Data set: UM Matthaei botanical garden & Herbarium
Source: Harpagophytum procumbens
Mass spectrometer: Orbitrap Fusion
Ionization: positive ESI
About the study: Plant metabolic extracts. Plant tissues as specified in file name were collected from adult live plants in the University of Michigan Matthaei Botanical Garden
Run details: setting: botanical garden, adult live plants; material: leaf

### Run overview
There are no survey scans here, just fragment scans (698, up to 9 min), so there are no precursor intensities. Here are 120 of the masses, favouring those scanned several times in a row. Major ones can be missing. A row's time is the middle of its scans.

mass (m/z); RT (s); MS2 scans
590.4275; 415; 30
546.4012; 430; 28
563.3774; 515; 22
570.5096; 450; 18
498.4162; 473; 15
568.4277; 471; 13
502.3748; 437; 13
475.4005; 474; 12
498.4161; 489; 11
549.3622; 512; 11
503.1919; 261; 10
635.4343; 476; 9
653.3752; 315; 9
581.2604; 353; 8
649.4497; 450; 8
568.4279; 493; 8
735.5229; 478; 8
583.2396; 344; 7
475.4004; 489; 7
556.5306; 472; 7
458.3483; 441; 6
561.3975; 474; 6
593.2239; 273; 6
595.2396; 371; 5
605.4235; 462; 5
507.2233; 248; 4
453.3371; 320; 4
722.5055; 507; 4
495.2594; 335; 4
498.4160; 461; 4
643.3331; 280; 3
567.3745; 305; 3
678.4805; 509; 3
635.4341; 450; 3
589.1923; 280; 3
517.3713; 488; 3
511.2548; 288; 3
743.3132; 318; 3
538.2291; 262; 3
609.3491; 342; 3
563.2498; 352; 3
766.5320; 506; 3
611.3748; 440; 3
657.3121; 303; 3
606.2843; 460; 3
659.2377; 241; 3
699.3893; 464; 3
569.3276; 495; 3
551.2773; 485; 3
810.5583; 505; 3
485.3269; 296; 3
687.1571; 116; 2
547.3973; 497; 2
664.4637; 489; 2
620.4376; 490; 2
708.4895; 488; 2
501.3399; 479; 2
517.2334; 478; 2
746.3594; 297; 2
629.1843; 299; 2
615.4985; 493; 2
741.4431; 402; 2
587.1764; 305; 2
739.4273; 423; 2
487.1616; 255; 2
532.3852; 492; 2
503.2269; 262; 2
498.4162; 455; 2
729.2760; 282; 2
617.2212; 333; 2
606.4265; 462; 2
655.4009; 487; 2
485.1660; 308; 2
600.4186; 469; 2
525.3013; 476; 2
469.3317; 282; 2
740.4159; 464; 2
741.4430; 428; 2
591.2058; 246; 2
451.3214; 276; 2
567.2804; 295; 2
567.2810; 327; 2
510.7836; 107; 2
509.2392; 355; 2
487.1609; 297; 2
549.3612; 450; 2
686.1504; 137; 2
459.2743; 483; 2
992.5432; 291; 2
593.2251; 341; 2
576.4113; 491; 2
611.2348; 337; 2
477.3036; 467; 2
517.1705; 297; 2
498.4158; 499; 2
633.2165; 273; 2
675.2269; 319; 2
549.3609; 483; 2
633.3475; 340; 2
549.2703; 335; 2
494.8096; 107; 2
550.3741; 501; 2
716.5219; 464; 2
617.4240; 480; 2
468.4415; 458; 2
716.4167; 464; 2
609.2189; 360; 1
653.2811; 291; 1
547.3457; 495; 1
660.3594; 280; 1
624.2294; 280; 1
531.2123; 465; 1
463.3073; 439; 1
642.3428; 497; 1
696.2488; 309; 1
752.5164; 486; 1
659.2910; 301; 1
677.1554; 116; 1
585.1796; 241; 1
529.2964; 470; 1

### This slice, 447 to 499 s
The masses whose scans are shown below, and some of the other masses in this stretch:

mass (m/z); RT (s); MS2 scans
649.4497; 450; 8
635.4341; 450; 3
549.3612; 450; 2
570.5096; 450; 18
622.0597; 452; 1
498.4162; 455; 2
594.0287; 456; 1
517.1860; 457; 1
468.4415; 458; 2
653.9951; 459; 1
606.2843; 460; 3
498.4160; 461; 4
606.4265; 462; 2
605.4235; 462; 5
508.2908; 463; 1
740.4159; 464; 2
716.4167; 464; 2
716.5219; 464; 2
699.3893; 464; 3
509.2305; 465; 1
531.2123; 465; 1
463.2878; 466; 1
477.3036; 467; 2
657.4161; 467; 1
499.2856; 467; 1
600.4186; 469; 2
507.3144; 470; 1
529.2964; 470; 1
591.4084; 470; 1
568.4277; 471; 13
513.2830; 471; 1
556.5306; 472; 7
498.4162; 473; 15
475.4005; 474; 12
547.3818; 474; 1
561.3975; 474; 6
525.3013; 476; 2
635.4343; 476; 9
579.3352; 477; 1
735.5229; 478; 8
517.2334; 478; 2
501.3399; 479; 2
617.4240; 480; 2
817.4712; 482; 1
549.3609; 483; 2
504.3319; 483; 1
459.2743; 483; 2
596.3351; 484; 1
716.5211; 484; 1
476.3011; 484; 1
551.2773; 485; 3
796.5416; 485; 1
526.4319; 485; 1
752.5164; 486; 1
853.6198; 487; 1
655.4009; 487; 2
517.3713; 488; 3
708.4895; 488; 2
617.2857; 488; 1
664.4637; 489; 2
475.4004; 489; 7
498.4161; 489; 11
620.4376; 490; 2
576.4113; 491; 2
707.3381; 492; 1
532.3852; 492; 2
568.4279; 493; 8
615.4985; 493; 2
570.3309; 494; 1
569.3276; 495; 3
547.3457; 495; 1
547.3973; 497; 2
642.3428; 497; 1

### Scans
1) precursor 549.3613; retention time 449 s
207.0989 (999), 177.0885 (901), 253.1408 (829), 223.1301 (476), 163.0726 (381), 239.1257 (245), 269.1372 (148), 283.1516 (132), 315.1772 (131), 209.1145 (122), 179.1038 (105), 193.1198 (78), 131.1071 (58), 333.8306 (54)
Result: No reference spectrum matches. Tentative formulas, best first: C26H54NaO10+ 0.10. Fragments with one fitting formula: 131.1071 C7H15O2+.

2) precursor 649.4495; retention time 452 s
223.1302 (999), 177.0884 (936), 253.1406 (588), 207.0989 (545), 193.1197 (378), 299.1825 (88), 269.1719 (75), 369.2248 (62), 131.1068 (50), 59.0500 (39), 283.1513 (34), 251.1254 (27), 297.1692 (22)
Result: Tentative composition C32H66NaO11+. This ion alone may not settle the call.
Peak formulas, by exact mass:
- 299.1825 C14H28NaO5+
- 269.1719 C13H26NaO4+
- 131.1068 C7H15O2+

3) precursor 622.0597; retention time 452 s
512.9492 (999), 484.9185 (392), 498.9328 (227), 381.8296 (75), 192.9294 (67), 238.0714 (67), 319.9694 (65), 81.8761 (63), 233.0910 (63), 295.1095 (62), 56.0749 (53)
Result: Likely inorganic or metal-containing ion.

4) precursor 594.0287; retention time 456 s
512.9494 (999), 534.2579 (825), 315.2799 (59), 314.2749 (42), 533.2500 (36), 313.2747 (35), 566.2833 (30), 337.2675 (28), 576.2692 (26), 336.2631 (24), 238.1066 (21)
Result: Likely inorganic or metal-containing ion.

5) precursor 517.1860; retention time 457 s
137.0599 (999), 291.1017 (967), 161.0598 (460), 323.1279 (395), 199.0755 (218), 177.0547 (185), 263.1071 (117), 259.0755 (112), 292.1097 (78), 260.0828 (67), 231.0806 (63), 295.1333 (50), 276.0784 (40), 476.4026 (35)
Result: C30H29O8+; most likely C30H28O8 as [M+H]+. No structure assigned.
Peak formulas, by exact mass:
- 323.1279 C20H19O4+
- 295.1333 C19H19O3+
- 291.1017 C19H15O3+
- 263.1071 C18H15O2+
- 259.0755 C18H11O2+
- 231.0806 C17H11O+
- 199.0755 C13H11O2+
- 177.0547 C10H9O3+
- 161.0598 C10H9O2+
- 137.0599 C8H9O2+

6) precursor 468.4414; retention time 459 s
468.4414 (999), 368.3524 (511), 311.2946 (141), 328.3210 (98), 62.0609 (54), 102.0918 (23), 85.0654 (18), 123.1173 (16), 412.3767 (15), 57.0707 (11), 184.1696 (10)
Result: Likely CCCCCCCCCCCCCCCCCC(=O)OCCN1C(C)(C)CC(O)CC1(C)C or a close isomer (C29H57NO3, [M+H]+). Class: Fatty Acyls.
Peak formulas, by exact mass:
- 468.4414 C29H58NO3+ precursor
- 368.3524 C23H46NO2+
- 328.3210 C20H42NO2+
- 311.2946 C20H39O2+
- 102.0918 C5H12NO+
- 62.0609 C2H8NO+

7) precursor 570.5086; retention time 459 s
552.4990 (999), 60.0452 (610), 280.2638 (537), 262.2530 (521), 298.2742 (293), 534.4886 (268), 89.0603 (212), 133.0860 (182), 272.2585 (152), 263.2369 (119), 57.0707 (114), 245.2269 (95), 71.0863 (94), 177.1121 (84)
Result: C34H68NO5+; most likely C34H67NO5 as [M+H]+. No structure assigned.
Peak formulas, by exact mass:
- 552.4990 C34H66NO4+ (loss of H2O)
- 534.4886 C34H64NO3+ (loss of 2 H2O)
- 298.2742 C18H36NO2+
- 280.2638 C18H34NO+
- 272.2585 C16H34NO2+
- 263.2369 C18H31O+
- 262.2530 C18H32N+
- 245.2269 C18H29+
- 71.0863 C5H11+
- 60.0452 C2H6NO+
- 57.0707 C4H9+

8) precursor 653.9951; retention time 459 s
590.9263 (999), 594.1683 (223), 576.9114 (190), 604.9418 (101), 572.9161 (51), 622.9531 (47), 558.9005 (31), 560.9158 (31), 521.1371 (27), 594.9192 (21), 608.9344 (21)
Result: Likely inorganic or metal-containing ion.

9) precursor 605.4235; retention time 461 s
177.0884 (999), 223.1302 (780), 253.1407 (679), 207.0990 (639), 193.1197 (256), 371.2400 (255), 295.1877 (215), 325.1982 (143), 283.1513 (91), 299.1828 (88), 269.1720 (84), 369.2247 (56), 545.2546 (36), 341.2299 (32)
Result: [M+Na]+ of C30H62O10; a weak lead is Polidocanol, CCCCCCCCCCCCOCCOCCOCCOCCOCCOCCOCCOCCOCCO or something close to it. This ion alone may not settle the call.
Peak formulas, by exact mass:
- 371.2400 C18H36NaO6+
- 299.1828 C14H28NaO5+
- 269.1720 C13H26NaO4+

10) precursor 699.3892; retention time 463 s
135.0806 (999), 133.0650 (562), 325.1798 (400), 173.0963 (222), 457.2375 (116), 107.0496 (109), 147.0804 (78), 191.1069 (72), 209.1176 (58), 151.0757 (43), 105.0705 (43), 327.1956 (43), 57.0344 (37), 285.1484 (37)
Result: [M+H]+ of C43H54O8; a weak lead is CCCCOCC(O)COc1ccc(C(C)(C)c2ccc(OCC(O)COc3ccc(C(C)(C)c4ccc(OCC5CO5)cc4)cc3)cc2)cc1 or something close to it. Class: Benzene and substituted derivatives.
Peak formulas, by exact mass:
- 457.2375 C30H33O4+
- 327.1956 C21H27O3+
- 325.1798 C21H25O3+
- 209.1176 C12H17O3+
- 191.1069 C12H15O2+
- 173.0963 C12H13O+
- 151.0757 C9H11O2+
- 147.0804 C10H11O+
- 135.0806 C9H11O+
- 133.0650 C9H9O+
- 107.0496 C7H7O+
- 105.0705 C8H9+
Candidates for C43H54O8 [M+H]+, with the chance of each:
- CCCCOCC(O)COc1ccc(C(C)(C)c2ccc(OCC(O)COc3ccc(C(C)(C)c4ccc(OCC5CO5)cc4)cc3)cc2)cc1: 0.40
- CC(C)COCC(O)COc1ccc(C(C)(C)c2ccc(OCC(O)COc3ccc(C(C)(C)c4ccc(OCC5CO5)cc4)cc3)cc2)cc1: 0.12
- none of these: 0.48

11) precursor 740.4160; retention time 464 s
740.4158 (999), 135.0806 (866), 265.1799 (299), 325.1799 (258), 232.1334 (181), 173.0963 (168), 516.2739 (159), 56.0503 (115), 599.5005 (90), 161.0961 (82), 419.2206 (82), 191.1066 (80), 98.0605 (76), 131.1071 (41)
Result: Tentative composition C45H58NO8+.
Peak formulas, by exact mass:
- 740.4158 C45H58NO8+ precursor
- 516.2739 C32H38NO5+
- 419.2206 C27H31O4+
- 325.1799 C21H25O3+
- 265.1799 C16H25O3+
- 232.1334 C14H18NO2+
- 191.1066 C12H15O2+
- 173.0963 C12H13O+
- 161.0961 C11H13O+
- 135.0806 C9H11O+
- 131.1071 C7H15O2+
- 98.0605 C5H8NO+
- 56.0503 C3H6N+

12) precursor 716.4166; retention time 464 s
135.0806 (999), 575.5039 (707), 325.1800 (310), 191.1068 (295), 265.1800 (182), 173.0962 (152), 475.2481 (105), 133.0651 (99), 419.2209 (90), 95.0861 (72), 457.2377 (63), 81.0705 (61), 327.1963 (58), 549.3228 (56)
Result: Appears at about the same time as scan 10, and together they fit one molecule, C43H54O8, as [M+H]+ there and [M+NH4]+ here. [M+NH4]+ of C43H54O8; a weak lead is CCCCOCC(O)COc1ccc(C(C)(C)c2ccc(OCC(O)COc3ccc(C(C)(C)c4ccc(OCC5CO5)cc4)cc3)cc2)cc1 or something close to it. Class: Benzene and substituted derivatives.
Peak formulas, by exact mass:
- 549.3228 C34H45O6+
- 475.2481 C30H35O5+
- 457.2377 C30H33O4+
- 419.2209 C27H31O4+
- 327.1963 C21H27O3+
- 325.1800 C21H25O3+
- 265.1800 C16H25O3+
- 191.1068 C12H15O2+
- 173.0962 C12H13O+
- 135.0806 C9H11O+
- 133.0651 C9H9O+
- 95.0861 C7H11+
- 81.0705 C6H9+
Candidates for C43H54O8 [M+NH4]+, with the chance of each:
- CCCCOCC(O)COc1ccc(C(C)(C)c2ccc(OCC(O)COc3ccc(C(C)(C)c4ccc(OCC5CO5)cc4)cc3)cc2)cc1: 0.37
- CC(C)COCC(O)COc1ccc(C(C)(C)c2ccc(OCC(O)COc3ccc(C(C)(C)c4ccc(OCC5CO5)cc4)cc3)cc2)cc1: 0.15
- none of these: 0.48

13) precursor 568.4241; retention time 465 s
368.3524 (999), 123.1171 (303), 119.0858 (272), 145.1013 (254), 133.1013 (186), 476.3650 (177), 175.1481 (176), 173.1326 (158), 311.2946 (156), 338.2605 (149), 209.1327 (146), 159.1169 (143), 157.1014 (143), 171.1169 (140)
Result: Tentative composition C40H55O2+. What was isolated is the M+1 isotope of that ion.

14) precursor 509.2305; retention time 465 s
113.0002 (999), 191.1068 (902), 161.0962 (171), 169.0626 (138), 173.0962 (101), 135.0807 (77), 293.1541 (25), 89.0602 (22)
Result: Tentative composition C26H38O8P+.
Peak formulas, by exact mass:
- 191.1068 C12H15O2+
- 173.0962 C12H13O+
- 169.0626 C5H14O4P+
- 161.0962 C11H13O+
- 135.0807 C9H11O+
- 113.0002 CH6O4P+

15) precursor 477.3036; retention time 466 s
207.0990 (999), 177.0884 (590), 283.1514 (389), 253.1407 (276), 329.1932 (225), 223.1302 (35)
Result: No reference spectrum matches. No formula scored well.

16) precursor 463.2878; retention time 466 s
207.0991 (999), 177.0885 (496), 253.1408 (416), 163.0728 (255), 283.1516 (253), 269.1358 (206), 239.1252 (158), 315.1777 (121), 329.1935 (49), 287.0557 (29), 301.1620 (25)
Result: Tentative composition C19H39N6O7+.
Peak formulas, by exact mass:
- 329.1935 C13H25N6O4+
- 315.1777 C12H23N6O4+
- 283.1516 C10H23N2O7+
- 269.1358 C9H21N2O7+
- 207.0991 C8H11N6O+
- 177.0885 C7H9N6+
- 163.0728 C6H7N6+

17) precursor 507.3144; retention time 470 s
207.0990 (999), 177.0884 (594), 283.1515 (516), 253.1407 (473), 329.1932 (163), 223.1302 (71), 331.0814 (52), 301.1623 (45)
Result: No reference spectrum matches. No formula scored well.

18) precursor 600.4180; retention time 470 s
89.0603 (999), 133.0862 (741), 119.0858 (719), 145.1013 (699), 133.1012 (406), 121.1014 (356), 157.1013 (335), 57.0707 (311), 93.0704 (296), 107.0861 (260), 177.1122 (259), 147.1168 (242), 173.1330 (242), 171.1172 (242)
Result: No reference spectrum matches. No formula scored well. Fragments with one fitting formula: 173.1330 C13H17+, 171.1172 C13H15+, 157.1013 C12H13+, 147.1168 C11H15+, 145.1013 C11H13+, 133.1012 C10H13+, 133.0862 C6H13O3+, 121.1014 C9H13+, 119.0858 C9H11+, 107.0861 C8H11+, 93.0704 C7H9+, 89.0603 C4H9O2+, 57.0707 C4H9+. Often a marker: 133.0862 (polyethylene glycol unit), 89.0603 (polyethylene glycol unit); isomers are possible.

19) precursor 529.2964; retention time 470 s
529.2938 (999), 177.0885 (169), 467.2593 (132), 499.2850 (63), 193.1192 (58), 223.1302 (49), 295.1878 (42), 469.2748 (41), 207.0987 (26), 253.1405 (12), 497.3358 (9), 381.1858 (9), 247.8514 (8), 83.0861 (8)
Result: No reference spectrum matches. No formula scored well. Losses from the precursor: CH2O to 499.2850, C2H4O2 to 469.2748.

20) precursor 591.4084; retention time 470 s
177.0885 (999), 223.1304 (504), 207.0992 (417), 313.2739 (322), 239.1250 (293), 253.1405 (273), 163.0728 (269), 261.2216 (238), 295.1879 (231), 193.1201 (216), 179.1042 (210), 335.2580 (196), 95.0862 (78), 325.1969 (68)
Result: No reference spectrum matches. Tentative formulas, best first: C29H60NaO10+ 0.09. Fragments with one fitting formula: 95.0862 C7H11+.

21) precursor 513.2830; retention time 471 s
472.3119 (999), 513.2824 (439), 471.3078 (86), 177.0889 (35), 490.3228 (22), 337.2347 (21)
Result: Ion formula C28H42NaO7+; adduct and structure open. This ion alone may not settle the call. Much of the strong signal is not assigned to this ion.

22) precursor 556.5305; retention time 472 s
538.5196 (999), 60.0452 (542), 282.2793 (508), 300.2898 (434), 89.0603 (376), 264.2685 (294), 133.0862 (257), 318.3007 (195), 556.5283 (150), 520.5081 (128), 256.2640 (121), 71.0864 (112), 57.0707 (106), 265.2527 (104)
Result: Probably Cer 34:0;O3, C34H69NO4, as [M+H]+.
Peak formulas, by exact mass:
- 556.5283 C34H70NO4+ precursor
- 538.5196 C34H68NO3+ (loss of H2O)
- 520.5081 C34H66NO2+ (loss of 2 H2O)
- 318.3007 C18H40NO3+
- 300.2898 C18H38NO2+
- 282.2793 C18H36NO+
- 265.2527 C18H33O+
- 264.2685 C18H34N+
- 256.2640 C16H34NO+
- 71.0864 C5H11+
- 60.0452 C2H6NO+
- 57.0707 C4H9+

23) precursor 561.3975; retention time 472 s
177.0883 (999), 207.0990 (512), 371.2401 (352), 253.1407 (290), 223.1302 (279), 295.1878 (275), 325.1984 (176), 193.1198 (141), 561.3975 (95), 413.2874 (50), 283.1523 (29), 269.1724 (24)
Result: C28H58NaO9+; most likely C28H58O9 as [M+Na]+. No structure assigned. This ion alone may not settle the call.
Peak formulas, by exact mass:
- 561.3975 C28H58NaO9+ precursor
- 413.2874 C21H42NaO6+
- 371.2401 C18H36NaO6+

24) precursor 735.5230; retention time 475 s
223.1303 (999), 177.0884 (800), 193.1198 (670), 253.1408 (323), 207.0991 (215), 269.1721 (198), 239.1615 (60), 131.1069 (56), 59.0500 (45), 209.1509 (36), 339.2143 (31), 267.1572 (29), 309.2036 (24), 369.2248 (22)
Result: Tentative composition C37H76NaO12+. This ion alone may not settle the call.
Peak formulas, by exact mass:
- 269.1721 C13H26NaO4+
- 239.1615 C12H24NaO3+
- 131.1069 C7H15O2+
- 59.0500 C3H7O+

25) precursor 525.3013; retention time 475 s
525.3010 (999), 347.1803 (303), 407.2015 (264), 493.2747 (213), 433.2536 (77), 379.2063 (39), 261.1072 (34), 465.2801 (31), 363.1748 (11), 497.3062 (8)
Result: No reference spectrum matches. Tentative formulas, best first: C23H45N2O11+ 0.32; C35H41O4+ 0.19. Losses from the precursor: CH4O to 493.2747, C2H4O2 to 465.2801.

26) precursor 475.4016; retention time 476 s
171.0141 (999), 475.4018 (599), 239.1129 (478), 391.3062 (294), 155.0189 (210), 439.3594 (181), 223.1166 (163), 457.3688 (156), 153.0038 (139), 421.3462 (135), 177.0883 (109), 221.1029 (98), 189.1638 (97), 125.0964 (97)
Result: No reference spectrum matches. No formula scored well. Fragments with one fitting formula: 125.0964 C8H13O+.

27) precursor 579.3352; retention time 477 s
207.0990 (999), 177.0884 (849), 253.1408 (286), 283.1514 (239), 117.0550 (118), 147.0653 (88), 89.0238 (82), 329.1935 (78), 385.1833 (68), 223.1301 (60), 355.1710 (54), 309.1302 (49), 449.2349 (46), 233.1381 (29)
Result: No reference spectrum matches. No formula scored well. Fragments with one fitting formula: 117.0550 C5H9O3+, 89.0238 C3H5O3+.

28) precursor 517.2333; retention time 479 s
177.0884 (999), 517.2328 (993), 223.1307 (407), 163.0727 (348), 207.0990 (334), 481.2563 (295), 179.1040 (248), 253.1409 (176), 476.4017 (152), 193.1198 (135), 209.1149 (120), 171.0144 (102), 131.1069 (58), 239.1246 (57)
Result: C27H39ClNaO6+; most likely C27H39ClO6 as [M+Na]+. No structure assigned. This ion alone may not settle the call.
Peak formulas, by exact mass:
- 517.2328 C27H39ClNaO6+ precursor
- 481.2563 C27H38NaO6+ (loss of HCl)
- 253.1409 C12H22NaO4+
- 239.1246 C11H20NaO4+
- 223.1307 C11H20NaO3+
- 209.1149 C10H18NaO3+
- 207.0990 C10H16NaO3+
- 193.1198 C10H18NaO2+
- 179.1040 C9H16NaO2+
- 177.0884 C9H14NaO2+
- 163.0727 C8H12NaO2+
- 131.1069 C7H15O2+

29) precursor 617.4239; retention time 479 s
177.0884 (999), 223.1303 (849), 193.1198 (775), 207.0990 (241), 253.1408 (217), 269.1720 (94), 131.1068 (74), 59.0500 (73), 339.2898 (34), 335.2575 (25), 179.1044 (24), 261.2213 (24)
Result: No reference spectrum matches. No formula scored well. Fragments with one fitting formula: 131.1068 C7H15O2+, 59.0500 C3H7O+.

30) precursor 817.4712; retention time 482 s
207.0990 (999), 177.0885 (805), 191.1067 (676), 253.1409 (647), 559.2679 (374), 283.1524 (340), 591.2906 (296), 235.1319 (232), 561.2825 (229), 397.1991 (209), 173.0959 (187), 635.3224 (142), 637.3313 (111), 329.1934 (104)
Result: Tentative composition C40H74KO14+. This ion alone may not settle the call. Much of the strong signal is not assigned to this ion.

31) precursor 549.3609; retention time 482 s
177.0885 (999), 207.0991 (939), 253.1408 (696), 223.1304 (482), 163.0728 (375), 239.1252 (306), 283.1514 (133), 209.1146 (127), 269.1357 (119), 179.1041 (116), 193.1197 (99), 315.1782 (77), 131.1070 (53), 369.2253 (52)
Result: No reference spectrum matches. Tentative formulas, best first: C26H54NaO10+ 0.16. Fragments with one fitting formula: 131.1070 C7H15O2+.

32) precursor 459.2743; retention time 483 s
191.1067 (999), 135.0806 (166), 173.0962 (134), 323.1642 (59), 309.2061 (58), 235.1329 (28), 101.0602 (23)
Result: Likely CCCCOCCOCC(O)COc1ccc(C(C)(C)c2ccc(OCC3CO3)cc2)cc1 (C27H38O6, [M+H]+). Class: Benzene and substituted derivatives.
Peak formulas, by exact mass:
- 309.2061 C18H29O4+ from *C(C)(C)c1ccc(OCC(O)COCCOCCCC)cc1
- 191.1067 C12H15O2+ from *C(C)(C)c1ccc(OCC2CO2)cc1
- 173.0962 C12H13O+
- 135.0806 C9H11O+
Candidates for C27H38O6 [M+H]+, with the chance of each:
- CCCCOCCOCC(O)COc1ccc(C(C)(C)c2ccc(OCC3CO3)cc2)cc1: 0.71
- none of these: 0.29

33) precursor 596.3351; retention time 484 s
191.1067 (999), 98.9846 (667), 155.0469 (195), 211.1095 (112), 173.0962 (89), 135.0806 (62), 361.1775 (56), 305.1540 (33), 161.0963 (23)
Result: C31H51NO8P+; most likely C31H47O8P as [M+NH4]+. No structure assigned.
Peak formulas, by exact mass:
- 361.1775 C17H30O6P+
- 211.1095 C8H20O4P+
- 191.1067 C12H15O2+
- 173.0962 C12H13O+
- 155.0469 C4H12O4P+
- 135.0806 C9H11O+
- 98.9846 H4O4P+

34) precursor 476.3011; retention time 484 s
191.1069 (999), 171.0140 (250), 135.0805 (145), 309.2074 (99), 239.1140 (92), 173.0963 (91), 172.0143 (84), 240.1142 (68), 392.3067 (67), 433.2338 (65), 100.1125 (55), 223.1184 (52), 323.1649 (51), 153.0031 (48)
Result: Appears at about the same time as scan 32, and the two masses fit one molecule, C27H38O6, as [M+H]+ there and [M+NH4]+ here. Likely CCCCOCCOCC(O)COc1ccc(C(C)(C)c2ccc(OCC3CO3)cc2)cc1 (C27H38O6, [M+NH4]+). Class: Benzene and substituted derivatives.
Peak formulas, by exact mass:
- 309.2074 C18H29O4+ from *C(C)(C)c1ccc(OCC(O)COCCOCCCC)cc1
- 223.1184 C9H19O6+
- 191.1069 C12H15O2+ from *C(C)(C)c1ccc(OCC2CO2)cc1
- 173.0963 C12H13O+
- 135.0805 C9H11O+
Candidates for C27H38O6 [M+NH4]+, with the chance of each:
- CCCCOCCOCC(O)COc1ccc(C(C)(C)c2ccc(OCC3CO3)cc2)cc1: 0.72
- none of these: 0.28

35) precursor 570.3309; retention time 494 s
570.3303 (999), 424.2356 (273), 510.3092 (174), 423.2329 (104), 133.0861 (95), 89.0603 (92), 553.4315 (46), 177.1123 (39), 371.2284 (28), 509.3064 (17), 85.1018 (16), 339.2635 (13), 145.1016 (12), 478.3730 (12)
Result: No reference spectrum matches. No formula scored well. Losses from the precursor: C2H4O2 to 510.3092. Fragments with one fitting formula: 133.0861 C6H13O3+, 89.0603 C4H9O2+, 85.1018 C6H13+. Often a marker: 133.0861 (polyethylene glycol unit), 89.0603 (polyethylene glycol unit); isomers are possible.

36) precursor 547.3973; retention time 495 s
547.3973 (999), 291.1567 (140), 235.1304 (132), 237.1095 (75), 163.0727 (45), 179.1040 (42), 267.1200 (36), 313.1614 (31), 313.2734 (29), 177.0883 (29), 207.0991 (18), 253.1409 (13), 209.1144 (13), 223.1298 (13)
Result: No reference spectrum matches. Tentative formulas, best first: C31H56NaO6+ 0.13.

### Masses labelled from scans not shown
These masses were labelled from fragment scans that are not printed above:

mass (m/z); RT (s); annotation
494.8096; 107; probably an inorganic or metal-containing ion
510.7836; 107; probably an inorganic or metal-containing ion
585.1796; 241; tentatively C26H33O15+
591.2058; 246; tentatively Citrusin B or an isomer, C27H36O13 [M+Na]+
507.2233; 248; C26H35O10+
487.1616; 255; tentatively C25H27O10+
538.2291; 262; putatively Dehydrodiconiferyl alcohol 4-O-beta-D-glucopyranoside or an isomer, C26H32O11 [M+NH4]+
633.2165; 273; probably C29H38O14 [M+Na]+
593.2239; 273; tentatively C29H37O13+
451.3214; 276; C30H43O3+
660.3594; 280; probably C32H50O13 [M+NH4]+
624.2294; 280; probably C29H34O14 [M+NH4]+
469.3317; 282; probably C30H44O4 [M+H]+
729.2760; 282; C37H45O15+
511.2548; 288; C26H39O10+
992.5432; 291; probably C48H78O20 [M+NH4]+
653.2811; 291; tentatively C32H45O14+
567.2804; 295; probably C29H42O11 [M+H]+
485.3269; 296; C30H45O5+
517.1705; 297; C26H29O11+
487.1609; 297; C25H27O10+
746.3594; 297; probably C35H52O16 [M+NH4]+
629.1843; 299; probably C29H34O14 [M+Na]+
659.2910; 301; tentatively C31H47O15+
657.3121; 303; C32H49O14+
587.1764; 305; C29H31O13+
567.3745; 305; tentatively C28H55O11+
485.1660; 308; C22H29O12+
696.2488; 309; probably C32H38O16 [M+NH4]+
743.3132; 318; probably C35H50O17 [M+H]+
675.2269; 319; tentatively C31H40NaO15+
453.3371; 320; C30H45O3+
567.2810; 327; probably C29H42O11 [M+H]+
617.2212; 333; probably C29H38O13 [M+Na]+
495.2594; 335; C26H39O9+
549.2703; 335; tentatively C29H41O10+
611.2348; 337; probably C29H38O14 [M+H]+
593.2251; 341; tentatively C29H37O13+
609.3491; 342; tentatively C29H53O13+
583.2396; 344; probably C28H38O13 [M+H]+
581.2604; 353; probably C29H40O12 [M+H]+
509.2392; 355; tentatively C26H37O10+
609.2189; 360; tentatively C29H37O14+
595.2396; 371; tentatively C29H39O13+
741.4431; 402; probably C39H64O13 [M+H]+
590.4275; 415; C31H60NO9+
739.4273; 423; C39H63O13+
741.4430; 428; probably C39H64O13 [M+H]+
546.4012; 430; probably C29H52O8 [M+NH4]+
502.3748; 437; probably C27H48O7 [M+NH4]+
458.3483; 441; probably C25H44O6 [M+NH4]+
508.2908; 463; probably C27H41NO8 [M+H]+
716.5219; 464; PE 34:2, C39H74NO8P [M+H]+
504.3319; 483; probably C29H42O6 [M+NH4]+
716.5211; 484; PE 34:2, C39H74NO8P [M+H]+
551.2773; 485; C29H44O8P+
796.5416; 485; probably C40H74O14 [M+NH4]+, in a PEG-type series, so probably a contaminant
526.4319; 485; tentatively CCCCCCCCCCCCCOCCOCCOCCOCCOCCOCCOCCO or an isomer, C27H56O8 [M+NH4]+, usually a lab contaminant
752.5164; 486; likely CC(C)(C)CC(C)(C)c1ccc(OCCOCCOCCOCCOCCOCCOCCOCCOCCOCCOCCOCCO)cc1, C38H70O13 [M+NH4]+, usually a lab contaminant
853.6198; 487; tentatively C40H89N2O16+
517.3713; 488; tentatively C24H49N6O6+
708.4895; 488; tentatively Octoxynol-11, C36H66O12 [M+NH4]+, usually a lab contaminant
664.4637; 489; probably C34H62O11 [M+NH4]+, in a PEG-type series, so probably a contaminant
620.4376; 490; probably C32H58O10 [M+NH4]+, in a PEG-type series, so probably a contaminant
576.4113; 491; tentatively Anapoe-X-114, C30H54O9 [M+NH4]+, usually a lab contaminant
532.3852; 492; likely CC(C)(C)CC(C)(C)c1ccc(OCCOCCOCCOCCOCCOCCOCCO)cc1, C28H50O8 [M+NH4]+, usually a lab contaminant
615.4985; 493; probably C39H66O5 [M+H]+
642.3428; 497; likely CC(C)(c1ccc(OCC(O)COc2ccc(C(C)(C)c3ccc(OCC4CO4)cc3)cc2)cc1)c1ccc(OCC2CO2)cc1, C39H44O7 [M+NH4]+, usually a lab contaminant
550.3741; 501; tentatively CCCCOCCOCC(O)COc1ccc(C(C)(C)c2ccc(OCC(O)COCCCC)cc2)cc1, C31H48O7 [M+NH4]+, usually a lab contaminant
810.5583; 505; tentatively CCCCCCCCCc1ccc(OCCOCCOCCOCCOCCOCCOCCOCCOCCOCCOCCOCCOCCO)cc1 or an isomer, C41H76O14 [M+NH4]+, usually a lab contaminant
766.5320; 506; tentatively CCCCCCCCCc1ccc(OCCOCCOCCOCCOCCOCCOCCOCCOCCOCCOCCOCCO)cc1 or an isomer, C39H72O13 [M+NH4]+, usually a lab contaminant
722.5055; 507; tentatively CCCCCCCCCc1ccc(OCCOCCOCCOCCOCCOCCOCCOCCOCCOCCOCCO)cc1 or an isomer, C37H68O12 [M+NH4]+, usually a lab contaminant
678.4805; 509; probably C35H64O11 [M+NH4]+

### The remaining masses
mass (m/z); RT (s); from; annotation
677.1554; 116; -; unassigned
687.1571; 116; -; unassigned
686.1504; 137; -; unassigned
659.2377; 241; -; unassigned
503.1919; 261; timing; probably [M+H-H2O]+ of the molecule that gives 538.2291 (C26H32O11)
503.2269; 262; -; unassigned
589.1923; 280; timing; probably [M+H-H2O]+ of the molecule that gives 624.2294 (C29H34O14)
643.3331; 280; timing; probably [M+H]+ of the molecule that gives 660.3594 (C32H50O13)
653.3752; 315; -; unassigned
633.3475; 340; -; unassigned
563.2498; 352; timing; probably [M+H-H2O]+ of the molecule that gives 581.2604 (C29H40O12)
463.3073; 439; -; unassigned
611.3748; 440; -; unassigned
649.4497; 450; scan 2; tentatively C32H66NaO11+
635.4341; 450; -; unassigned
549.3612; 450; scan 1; unassigned
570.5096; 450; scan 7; probably C34H67NO5 [M+H]+
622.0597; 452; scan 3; probably an inorganic or metal-containing ion
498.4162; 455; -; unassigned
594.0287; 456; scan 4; probably an inorganic or metal-containing ion
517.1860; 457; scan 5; probably C30H28O8 [M+H]+
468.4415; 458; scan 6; likely CCCCCCCCCCCCCCCCCC(=O)OCCN1C(C)(C)CC(O)CC1(C)C or an isomer, C29H57NO3 [M+H]+, usually a lab contaminant
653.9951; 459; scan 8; probably an inorganic or metal-containing ion
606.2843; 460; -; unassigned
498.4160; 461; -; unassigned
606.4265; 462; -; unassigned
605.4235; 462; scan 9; tentatively Polidocanol or an isomer, C30H62O10 [M+Na]+, usually a lab contaminant
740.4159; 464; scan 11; tentatively C45H58NO8+
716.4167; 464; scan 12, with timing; probably [M+NH4]+ of the molecule that gives 699.3893 (C43H54O8)
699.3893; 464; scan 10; tentatively CCCCOCC(O)COc1ccc(C(C)(C)c2ccc(OCC(O)COc3ccc(C(C)(C)c4ccc(OCC5CO5)cc4)cc3)cc2)cc1 or an isomer, C43H54O8 [M+H]+
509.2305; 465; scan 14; tentatively C26H38O8P+
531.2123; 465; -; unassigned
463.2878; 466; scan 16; tentatively C19H39N6O7+
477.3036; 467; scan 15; unassigned
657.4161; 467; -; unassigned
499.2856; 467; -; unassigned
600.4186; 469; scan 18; unassigned
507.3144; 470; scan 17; unassigned
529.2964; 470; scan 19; unassigned
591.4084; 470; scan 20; unassigned
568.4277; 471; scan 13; perhaps an isotope peak of C40H55O2+
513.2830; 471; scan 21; probably C28H42NaO7+ (the spectrum may be mixed)
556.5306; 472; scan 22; likely Cer 34:0;O3, C34H69NO4 [M+H]+
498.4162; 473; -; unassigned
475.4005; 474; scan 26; unassigned
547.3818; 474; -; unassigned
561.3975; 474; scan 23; probably C28H58O9 [M+Na]+
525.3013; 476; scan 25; unassigned
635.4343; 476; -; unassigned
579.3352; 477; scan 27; unassigned
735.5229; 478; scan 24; tentatively C37H76NaO12+
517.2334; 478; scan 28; probably C27H39ClO6 [M+Na]+
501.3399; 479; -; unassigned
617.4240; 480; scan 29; unassigned
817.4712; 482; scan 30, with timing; probably [M+K]+ of the molecule that gives 796.5416 (C40H74O14), in a PEG-type series, so probably a contaminant
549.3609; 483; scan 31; unassigned
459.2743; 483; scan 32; likely CCCCOCCOCC(O)COc1ccc(C(C)(C)c2ccc(OCC3CO3)cc2)cc1, C27H38O6 [M+H]+, usually a lab contaminant
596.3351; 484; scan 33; probably C31H47O8P [M+NH4]+
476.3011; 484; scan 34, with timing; probably [M+NH4]+ of the molecule that gives 459.2743 (C27H38O6), usually a lab contaminant
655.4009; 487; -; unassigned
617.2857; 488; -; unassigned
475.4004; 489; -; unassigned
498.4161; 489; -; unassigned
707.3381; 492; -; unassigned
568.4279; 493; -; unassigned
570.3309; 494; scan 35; unassigned
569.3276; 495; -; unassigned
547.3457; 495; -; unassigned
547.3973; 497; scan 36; unassigned
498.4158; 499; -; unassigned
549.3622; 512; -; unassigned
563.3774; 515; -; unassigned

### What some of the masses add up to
- At 262 s, 2 masses probably come from one molecule, putatively Dehydrodiconiferyl alcohol 4-O-beta-D-glucopyranoside or an isomer (C26H32O11): 538.2291 [M+NH4]+ and 503.1919 [M+H-H2O]+.
- At 280 s, 2 masses probably come from one molecule, C32H50O13: 660.3594 [M+NH4]+ and 643.3331 [M+H]+.
- At 280 s, 2 masses probably come from one molecule, C29H34O14: 624.2294 [M+NH4]+ and 589.1923 [M+H-H2O]+.
- At 353 s, 2 masses probably come from one molecule, C29H40O12: 581.2604 [M+H]+ and 563.2498 [M+H-H2O]+.
- At 464 s, 2 masses probably come from one molecule, tentatively CCCCOCC(O)COc1ccc(C(C)(C)c2ccc(OCC(O)COc3ccc(C(C)(C)c4ccc(OCC5CO5)cc4)cc3)cc2)cc1 or an isomer (C43H54O8): 699.3893 [M+H]+ and 716.4167 [M+NH4]+.
- At 483 s, 2 masses probably come from one molecule, likely CCCCOCCOCC(O)COc1ccc(C(C)(C)c2ccc(OCC3CO3)cc2)cc1 (C27H38O6), usually a lab contaminant: 459.2743 [M+H]+ and 476.3011 [M+NH4]+.
- At 485 s, 2 masses probably come from one molecule, C40H74O14, in a PEG-type series, so probably a contaminant: 796.5416 [M+NH4]+ and 817.4712 [M+K]+.